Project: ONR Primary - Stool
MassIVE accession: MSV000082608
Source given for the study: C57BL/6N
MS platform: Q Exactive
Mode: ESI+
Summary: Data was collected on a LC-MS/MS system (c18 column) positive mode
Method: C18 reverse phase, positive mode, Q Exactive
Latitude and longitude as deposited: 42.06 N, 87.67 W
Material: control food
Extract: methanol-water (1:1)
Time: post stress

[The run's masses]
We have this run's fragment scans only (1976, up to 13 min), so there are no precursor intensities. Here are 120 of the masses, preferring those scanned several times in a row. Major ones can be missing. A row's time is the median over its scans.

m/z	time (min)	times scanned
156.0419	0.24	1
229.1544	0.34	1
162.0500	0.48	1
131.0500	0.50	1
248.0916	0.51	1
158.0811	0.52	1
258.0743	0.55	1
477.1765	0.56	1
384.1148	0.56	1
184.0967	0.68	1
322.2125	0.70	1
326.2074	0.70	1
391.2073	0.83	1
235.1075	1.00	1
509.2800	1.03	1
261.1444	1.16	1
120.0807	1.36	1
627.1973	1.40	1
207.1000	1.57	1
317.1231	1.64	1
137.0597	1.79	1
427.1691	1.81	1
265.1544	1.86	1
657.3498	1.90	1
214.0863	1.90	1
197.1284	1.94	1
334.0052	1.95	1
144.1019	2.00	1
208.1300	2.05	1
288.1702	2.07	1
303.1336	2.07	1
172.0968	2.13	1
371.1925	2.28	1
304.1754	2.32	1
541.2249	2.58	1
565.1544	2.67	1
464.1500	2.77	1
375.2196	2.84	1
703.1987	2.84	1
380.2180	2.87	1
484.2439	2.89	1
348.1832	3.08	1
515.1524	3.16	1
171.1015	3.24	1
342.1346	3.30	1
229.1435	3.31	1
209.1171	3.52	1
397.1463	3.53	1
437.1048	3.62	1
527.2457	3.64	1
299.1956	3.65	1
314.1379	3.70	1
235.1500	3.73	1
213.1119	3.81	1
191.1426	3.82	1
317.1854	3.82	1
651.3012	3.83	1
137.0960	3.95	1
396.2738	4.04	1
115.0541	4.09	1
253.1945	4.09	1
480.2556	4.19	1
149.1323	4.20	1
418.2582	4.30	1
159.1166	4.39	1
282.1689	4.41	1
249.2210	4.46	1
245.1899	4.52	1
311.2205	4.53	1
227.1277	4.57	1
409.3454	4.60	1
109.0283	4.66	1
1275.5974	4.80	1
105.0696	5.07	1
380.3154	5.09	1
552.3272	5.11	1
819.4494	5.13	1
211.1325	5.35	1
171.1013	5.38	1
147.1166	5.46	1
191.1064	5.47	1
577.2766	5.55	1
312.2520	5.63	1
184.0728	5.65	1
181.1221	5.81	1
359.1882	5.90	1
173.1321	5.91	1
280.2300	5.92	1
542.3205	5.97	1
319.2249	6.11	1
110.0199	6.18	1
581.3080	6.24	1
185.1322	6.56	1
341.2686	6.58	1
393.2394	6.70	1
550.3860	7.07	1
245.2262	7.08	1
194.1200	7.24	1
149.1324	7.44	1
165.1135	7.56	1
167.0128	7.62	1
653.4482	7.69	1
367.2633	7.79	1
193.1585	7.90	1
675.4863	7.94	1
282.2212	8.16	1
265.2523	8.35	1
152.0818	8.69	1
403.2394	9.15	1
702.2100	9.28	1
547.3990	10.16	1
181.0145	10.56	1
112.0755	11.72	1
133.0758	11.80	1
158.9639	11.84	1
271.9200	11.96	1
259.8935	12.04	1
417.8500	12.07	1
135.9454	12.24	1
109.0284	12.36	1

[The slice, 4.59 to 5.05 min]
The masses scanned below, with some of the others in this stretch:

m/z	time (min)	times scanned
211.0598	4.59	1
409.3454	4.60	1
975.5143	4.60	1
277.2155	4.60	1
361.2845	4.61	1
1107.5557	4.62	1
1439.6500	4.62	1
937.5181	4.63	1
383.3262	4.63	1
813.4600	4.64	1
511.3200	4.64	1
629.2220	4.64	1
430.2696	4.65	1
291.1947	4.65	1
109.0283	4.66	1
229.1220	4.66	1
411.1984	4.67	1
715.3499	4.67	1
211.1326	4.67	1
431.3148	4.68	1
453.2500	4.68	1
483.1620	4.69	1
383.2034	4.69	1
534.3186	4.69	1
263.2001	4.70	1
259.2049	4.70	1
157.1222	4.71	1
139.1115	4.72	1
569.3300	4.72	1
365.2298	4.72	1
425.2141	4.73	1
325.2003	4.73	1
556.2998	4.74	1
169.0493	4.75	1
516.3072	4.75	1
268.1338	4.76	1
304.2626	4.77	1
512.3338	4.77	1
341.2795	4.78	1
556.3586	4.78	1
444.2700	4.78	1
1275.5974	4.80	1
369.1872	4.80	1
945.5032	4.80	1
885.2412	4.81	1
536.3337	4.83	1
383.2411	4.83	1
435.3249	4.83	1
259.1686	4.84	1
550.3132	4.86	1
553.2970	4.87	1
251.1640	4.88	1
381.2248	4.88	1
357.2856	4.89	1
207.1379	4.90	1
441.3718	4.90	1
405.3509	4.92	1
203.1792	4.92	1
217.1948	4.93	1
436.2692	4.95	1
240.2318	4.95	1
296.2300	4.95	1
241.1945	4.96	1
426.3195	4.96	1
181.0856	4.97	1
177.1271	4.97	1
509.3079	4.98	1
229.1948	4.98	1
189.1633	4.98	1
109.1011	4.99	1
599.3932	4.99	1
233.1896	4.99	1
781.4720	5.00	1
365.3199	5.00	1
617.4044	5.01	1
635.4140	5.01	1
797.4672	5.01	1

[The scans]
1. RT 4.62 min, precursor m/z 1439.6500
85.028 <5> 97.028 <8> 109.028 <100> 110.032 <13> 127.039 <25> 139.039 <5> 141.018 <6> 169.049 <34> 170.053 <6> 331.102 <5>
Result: Low-mass fragments fit 139.039 C7H7O3+, 127.039 C6H7O3+, 109.028 C6H5O2+, 97.028 C5H5O2+, 85.028 C4H5O2+.

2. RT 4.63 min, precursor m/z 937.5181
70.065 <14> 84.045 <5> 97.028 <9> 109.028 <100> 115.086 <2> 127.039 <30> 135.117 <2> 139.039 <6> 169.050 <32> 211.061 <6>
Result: Low-mass fragments fit 169.050 C8H9O4+, 127.039 C6H7O3+, 109.028 C6H5O2+, 97.028 C5H5O2+, 70.065 C4H8N+.

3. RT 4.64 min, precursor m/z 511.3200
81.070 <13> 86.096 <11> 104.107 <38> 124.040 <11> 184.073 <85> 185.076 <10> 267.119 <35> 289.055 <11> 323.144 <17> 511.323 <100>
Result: Low-mass fragments fit 124.040 C6H6NO2+, 104.107 C5H14NO+, 86.096 C5H12N+, 81.070 C6H9+.

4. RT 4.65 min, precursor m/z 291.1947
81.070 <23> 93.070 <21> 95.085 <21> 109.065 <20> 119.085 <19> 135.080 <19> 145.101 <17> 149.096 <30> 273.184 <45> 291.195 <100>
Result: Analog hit: FA 18:2;O3 | [M+H-2H2O]+ | delta -2.0157 | -H2. Ion formula C18H27O3+. Treat the relationship as a lead only.

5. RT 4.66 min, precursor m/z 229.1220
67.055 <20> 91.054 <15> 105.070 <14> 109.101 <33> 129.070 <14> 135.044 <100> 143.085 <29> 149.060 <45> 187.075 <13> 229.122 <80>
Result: Composition C15H17O2+; not identified further. Confidence 0.99.

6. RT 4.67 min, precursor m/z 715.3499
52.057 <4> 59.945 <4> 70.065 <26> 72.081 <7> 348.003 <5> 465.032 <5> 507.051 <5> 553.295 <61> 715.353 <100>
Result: Low-mass fragments fit 72.081 C4H10N+, 70.065 C4H8N+.

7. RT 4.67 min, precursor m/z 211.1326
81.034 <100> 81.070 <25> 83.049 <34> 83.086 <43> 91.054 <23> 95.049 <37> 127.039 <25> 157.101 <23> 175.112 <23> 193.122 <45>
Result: Composition C12H19O3+; not identified further. Confidence 1.00.

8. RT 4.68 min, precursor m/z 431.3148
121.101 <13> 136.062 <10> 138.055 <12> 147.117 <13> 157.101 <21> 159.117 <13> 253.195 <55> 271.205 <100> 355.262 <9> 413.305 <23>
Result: Composition C27H43O4+; not identified further. Confidence 1.00. Class: Steroids and steroid derivatives.

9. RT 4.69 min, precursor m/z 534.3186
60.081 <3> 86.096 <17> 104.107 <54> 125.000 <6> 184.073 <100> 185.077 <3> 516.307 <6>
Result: Probably PC 18:2, C26H48NO8P, as [M+H]+. Confidence 0.88.

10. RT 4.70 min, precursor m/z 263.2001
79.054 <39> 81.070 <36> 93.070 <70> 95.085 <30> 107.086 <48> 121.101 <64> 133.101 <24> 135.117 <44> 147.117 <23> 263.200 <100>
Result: Tentatively the lipid FA 17:3;O (C17H28O3, [M+H-H2O]+). Confidence 0.56.

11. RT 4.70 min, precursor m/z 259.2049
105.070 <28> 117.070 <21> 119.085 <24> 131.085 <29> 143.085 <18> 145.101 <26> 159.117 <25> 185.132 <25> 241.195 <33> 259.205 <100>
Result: Composition C18H27O+; not identified further. Confidence 1.00. Class: Fatty Acyls.

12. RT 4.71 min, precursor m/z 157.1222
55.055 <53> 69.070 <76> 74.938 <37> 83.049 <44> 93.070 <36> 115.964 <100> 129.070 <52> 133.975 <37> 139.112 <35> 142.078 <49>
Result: Ion C9H17O2+, likely [M+H]+ of C9H16O2; structure open. Confidence 0.71.

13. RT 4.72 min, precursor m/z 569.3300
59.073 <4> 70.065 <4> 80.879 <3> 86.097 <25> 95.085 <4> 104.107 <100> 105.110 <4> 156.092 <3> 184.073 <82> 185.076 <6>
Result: Tentative formulas, best first: C29H46N4NaO6+ 0.09. Low-mass fragments fit 104.107 C5H14NO+, 86.097 C5H12N+.

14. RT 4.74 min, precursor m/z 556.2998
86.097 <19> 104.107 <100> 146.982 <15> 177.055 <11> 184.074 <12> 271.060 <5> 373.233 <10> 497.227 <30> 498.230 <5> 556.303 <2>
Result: Comes out with scan 9, and together they fit one molecule, C26H48NO8P, as [M+H]+ there and [M+Na]+ here. The ion is then C26H48NNaO8P+.
Chance of each structure for C26H48NO8P [M+Na]+: CCCCCc1oc(CCCCCCC(=O)OCC(O)COP(=O)([O-])OCC[N+](C)(C)C)c(C)c1C (in silico) (12%); CCCCCc1oc(CCCCCCC(=O)OC(CO)COP(=O)([O-])OCC[N+](C)(C)C)c(C)c1C (in silico) (5%); something else (83%)

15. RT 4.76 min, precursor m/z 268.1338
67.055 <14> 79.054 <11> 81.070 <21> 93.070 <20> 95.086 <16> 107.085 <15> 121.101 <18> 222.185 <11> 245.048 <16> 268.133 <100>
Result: Best ion formula, uncertain: C12H23NNaO2S+. This ion alone may not settle the call. Confidence 0.86.

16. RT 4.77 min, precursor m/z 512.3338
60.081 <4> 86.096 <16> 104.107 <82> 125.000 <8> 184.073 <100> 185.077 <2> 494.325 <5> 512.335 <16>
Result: Tentatively the lipid LPC 16:0;O (C24H50NO8P, [M+H]+). Confidence 0.99.

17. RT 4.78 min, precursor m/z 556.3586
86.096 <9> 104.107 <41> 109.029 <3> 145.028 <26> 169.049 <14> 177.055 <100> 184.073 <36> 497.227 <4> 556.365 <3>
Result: Tentative formulas, best first: C26H55NO9P+ 0.40. Low-mass fragments fit 104.107 C5H14NO+, 86.096 C5H12N+.

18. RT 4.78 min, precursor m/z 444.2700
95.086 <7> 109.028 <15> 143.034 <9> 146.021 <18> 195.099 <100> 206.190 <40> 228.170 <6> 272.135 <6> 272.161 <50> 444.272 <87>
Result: Best ion formula, uncertain: C24H39NNaO5+. This ion alone may not settle the call. Confidence 0.87.

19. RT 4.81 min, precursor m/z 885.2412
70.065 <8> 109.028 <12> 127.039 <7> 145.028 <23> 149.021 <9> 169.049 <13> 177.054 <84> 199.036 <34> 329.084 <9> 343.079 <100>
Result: [M+Na]+ of C40H46O21; a weak lead is COc1cc(C=CC(=O)OCC2OC(COC(C)=O)(OC3OC(COC(C)=O)C(O)C(OC(C)=O)C3OC(C)=O)C(OC(=O)C=Cc3ccc(O)c(OC)c3)C2O)ccc1O or something close to it. Confidence 0.53. Class: Carboxylic acids and derivatives.

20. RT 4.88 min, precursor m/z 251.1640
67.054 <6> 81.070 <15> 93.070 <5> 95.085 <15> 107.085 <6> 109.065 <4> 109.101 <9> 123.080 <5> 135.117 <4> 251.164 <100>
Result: Composition C15H23O3+; not identified further. Confidence 0.99.

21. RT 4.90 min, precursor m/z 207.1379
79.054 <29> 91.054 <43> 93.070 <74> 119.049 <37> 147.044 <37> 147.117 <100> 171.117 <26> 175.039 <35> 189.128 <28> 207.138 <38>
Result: Composition C13H19O2+; not identified further. Confidence 1.00.

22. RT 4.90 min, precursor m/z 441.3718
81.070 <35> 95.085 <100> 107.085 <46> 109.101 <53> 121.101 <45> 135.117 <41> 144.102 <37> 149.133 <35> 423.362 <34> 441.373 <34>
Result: Composition C30H49O2+; not identified further. Confidence 1.00. Class: Prenol lipids.

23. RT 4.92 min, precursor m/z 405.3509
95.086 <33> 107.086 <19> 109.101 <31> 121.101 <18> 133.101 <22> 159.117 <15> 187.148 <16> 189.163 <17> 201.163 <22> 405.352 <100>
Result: Composition C30H45+; not identified further. Confidence 0.98.

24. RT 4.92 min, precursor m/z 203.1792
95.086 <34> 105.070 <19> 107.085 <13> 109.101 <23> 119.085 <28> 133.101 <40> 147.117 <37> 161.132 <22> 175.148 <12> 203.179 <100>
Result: Composition C15H23+; not identified further. Confidence 1.00.

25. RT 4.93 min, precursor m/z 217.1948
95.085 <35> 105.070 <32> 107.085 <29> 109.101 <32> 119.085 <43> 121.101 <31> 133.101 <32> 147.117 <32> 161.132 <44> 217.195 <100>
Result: Possibly a dimer of the ion at 109.101. Precursor loses C4H8 to 161.132. Low-mass fragments fit 161.132 C12H17+, 147.117 C11H15+, 133.101 C10H13+, 119.085 C9H11+, 95.085 C7H11+.

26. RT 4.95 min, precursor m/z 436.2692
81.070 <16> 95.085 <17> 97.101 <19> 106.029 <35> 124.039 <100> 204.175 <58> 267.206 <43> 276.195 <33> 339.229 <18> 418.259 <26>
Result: Best ion formula, uncertain: C24H38NO6+. Confidence 0.90.

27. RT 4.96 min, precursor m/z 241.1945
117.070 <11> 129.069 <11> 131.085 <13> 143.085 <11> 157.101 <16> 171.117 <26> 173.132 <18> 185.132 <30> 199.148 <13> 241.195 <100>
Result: Composition C18H25+; not identified further. Confidence 0.99.

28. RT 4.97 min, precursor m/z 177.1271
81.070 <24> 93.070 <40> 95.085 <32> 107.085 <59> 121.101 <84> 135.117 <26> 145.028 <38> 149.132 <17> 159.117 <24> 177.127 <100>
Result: Composition C12H17O+; not identified further. Confidence 1.00.

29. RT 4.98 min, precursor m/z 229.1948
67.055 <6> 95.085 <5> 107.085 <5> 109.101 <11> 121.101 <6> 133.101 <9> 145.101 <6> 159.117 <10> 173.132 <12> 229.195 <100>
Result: Composition C17H25+; not identified further. Confidence 0.99.

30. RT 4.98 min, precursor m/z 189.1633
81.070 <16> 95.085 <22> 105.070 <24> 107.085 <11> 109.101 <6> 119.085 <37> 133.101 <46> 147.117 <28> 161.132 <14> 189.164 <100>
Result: Composition C14H21+; not identified further. May be an in-source fragment. Confidence 1.00.

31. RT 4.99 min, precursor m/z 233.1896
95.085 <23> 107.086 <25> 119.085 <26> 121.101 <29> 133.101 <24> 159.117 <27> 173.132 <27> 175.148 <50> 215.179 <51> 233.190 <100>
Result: Composition C16H25O+; not identified further. Confidence 1.00.

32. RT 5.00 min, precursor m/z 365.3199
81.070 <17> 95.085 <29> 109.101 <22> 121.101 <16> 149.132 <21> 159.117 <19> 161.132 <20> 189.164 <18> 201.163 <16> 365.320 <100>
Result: Best ion formula, uncertain: C27H41+. Confidence 0.88.

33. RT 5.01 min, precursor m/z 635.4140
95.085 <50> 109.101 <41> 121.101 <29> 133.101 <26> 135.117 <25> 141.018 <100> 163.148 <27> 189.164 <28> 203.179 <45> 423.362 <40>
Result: Ion C36H59O9+, likely [M+H]+ of C36H58O9; structure open. Confidence 0.89.
Chance of each structure for C36H58O9 [M+H]+: soyasapogenol B 3-O-beta-glucuronide, CC1(C)CC(O)C2(C)CCC3(C)C(=CCC4C5(C)CCC(OC6OC(C(=O)O)C(O)C(O)C6O)C(C)(CO)C5CCC43C)C2C1 (17%); something else (83%)

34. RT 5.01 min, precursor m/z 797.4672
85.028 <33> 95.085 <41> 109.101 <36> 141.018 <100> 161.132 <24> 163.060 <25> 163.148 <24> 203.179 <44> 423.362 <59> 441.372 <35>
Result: [M+H]+ of C42H68O14; a weak lead is Soyasaponin III, CC1(C)CC(O)C2(C)CCC3(C)C(=CCC4C5(C)CCC(OC6OC(C(=O)O)C(O)C(O)C6OC6OC(CO)C(O)C(O)C6O)C(C)(CO)C5CCC43C)C2C1 or something close to it. Confidence 0.52.
Chance of each structure for C42H68O14 [M+H]+: Soyasaponin III, CC1(C)CC(O)C2(C)CCC3(C)C(=CCC4C5(C)CCC(OC6OC(C(=O)O)C(O)C(O)C6OC6OC(CO)C(O)C(O)C6O)C(C)(CO)C5CCC43C)C2C1 (29%); something else (71%)

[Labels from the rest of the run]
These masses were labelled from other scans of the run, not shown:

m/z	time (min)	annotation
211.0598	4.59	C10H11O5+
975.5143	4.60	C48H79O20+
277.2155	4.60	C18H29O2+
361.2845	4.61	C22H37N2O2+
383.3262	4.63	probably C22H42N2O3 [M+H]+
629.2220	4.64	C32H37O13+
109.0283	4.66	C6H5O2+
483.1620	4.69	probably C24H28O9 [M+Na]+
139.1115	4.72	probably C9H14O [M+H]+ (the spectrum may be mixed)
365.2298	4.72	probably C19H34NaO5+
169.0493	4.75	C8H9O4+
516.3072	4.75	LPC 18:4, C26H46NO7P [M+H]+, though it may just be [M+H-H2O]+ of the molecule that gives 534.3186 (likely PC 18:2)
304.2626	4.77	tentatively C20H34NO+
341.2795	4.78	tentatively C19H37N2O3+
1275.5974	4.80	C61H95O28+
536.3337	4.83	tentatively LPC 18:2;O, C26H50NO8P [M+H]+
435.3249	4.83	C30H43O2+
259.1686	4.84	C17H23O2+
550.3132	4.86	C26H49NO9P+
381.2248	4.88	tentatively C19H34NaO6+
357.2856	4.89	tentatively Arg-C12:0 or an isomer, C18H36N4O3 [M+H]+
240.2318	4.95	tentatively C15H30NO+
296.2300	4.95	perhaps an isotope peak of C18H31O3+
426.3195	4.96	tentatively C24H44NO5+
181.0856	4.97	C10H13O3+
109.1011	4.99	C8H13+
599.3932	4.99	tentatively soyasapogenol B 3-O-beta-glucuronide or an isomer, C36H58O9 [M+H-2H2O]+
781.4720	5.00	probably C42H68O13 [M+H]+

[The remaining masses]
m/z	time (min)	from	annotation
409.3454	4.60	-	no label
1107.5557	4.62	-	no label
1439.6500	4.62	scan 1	no label
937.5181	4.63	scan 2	no label
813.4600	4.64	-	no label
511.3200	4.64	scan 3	no label
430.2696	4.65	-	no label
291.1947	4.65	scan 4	C18H27O3+
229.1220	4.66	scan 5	C15H17O2+
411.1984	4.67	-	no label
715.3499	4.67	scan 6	no label
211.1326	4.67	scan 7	C12H19O3+
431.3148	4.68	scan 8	C27H43O4+
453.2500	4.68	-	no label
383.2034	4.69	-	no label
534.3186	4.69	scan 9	likely PC 18:2, C26H48NO8P [M+H]+
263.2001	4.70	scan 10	tentatively FA 17:3;O, C17H28O3 [M+H-H2O]+
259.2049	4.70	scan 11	C18H27O+
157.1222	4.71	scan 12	probably C9H16O2 [M+H]+
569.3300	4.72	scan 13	no label
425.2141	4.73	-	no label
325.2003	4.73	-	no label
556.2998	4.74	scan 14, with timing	probably [M+Na]+ of the molecule that gives 534.3186 (likely PC 18:2)
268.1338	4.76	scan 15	tentatively C12H23NNaO2S+
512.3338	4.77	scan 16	tentatively LPC 16:0;O, C24H50NO8P [M+H]+
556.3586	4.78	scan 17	no label
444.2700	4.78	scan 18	tentatively C24H39NNaO5+
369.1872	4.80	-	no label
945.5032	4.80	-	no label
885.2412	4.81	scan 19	tentatively COc1cc(C=CC(=O)OCC2OC(COC(C)=O)(OC3OC(COC(C)=O)C(O)C(OC(C)=O)C3OC(C)=O)C(OC(=O)C=Cc3ccc(O)c(OC)c3)C2O)ccc1O or an isomer, C40H46O21 [M+Na]+
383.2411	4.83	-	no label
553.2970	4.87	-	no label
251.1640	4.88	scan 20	C15H23O3+
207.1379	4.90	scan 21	C13H19O2+
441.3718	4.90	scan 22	C30H49O2+
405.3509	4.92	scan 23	C30H45+
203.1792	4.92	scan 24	C15H23+
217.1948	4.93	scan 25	no label
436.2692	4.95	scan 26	tentatively C24H38NO6+
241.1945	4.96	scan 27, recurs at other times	C18H25+ (perhaps background, or a peak's tail)
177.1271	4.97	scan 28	C12H17O+
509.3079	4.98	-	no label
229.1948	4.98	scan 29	C17H25+
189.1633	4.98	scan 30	C14H21+
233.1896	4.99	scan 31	C16H25O+
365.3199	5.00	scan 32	tentatively C27H41+
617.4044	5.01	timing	probably [M+H-H2O]+ of the molecule that gives 599.3932 (tentatively soyasapogenol B 3-O-beta-glucuronide or an isomer)
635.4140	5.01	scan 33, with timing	probably [M+H]+ of the molecule that gives 599.3932 (tentatively soyasapogenol B 3-O-beta-glucuronide or an isomer)
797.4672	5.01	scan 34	tentatively Soyasaponin III or an isomer, C42H68O14 [M+H]+

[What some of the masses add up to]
- At 4.69 min, 2 masses probably come from one molecule, likely PC 18:2 (C26H48NO8P): 534.3186 [M+H]+ and 556.2998 [M+Na]+.
- At 4.99 min, 3 masses probably come from one molecule, tentatively soyasapogenol B 3-O-beta-glucuronide or an isomer (C36H58O9): 599.3932 [M+H-2H2O]+, 635.4140 [M+H]+ and 617.4044 [M+H-H2O]+.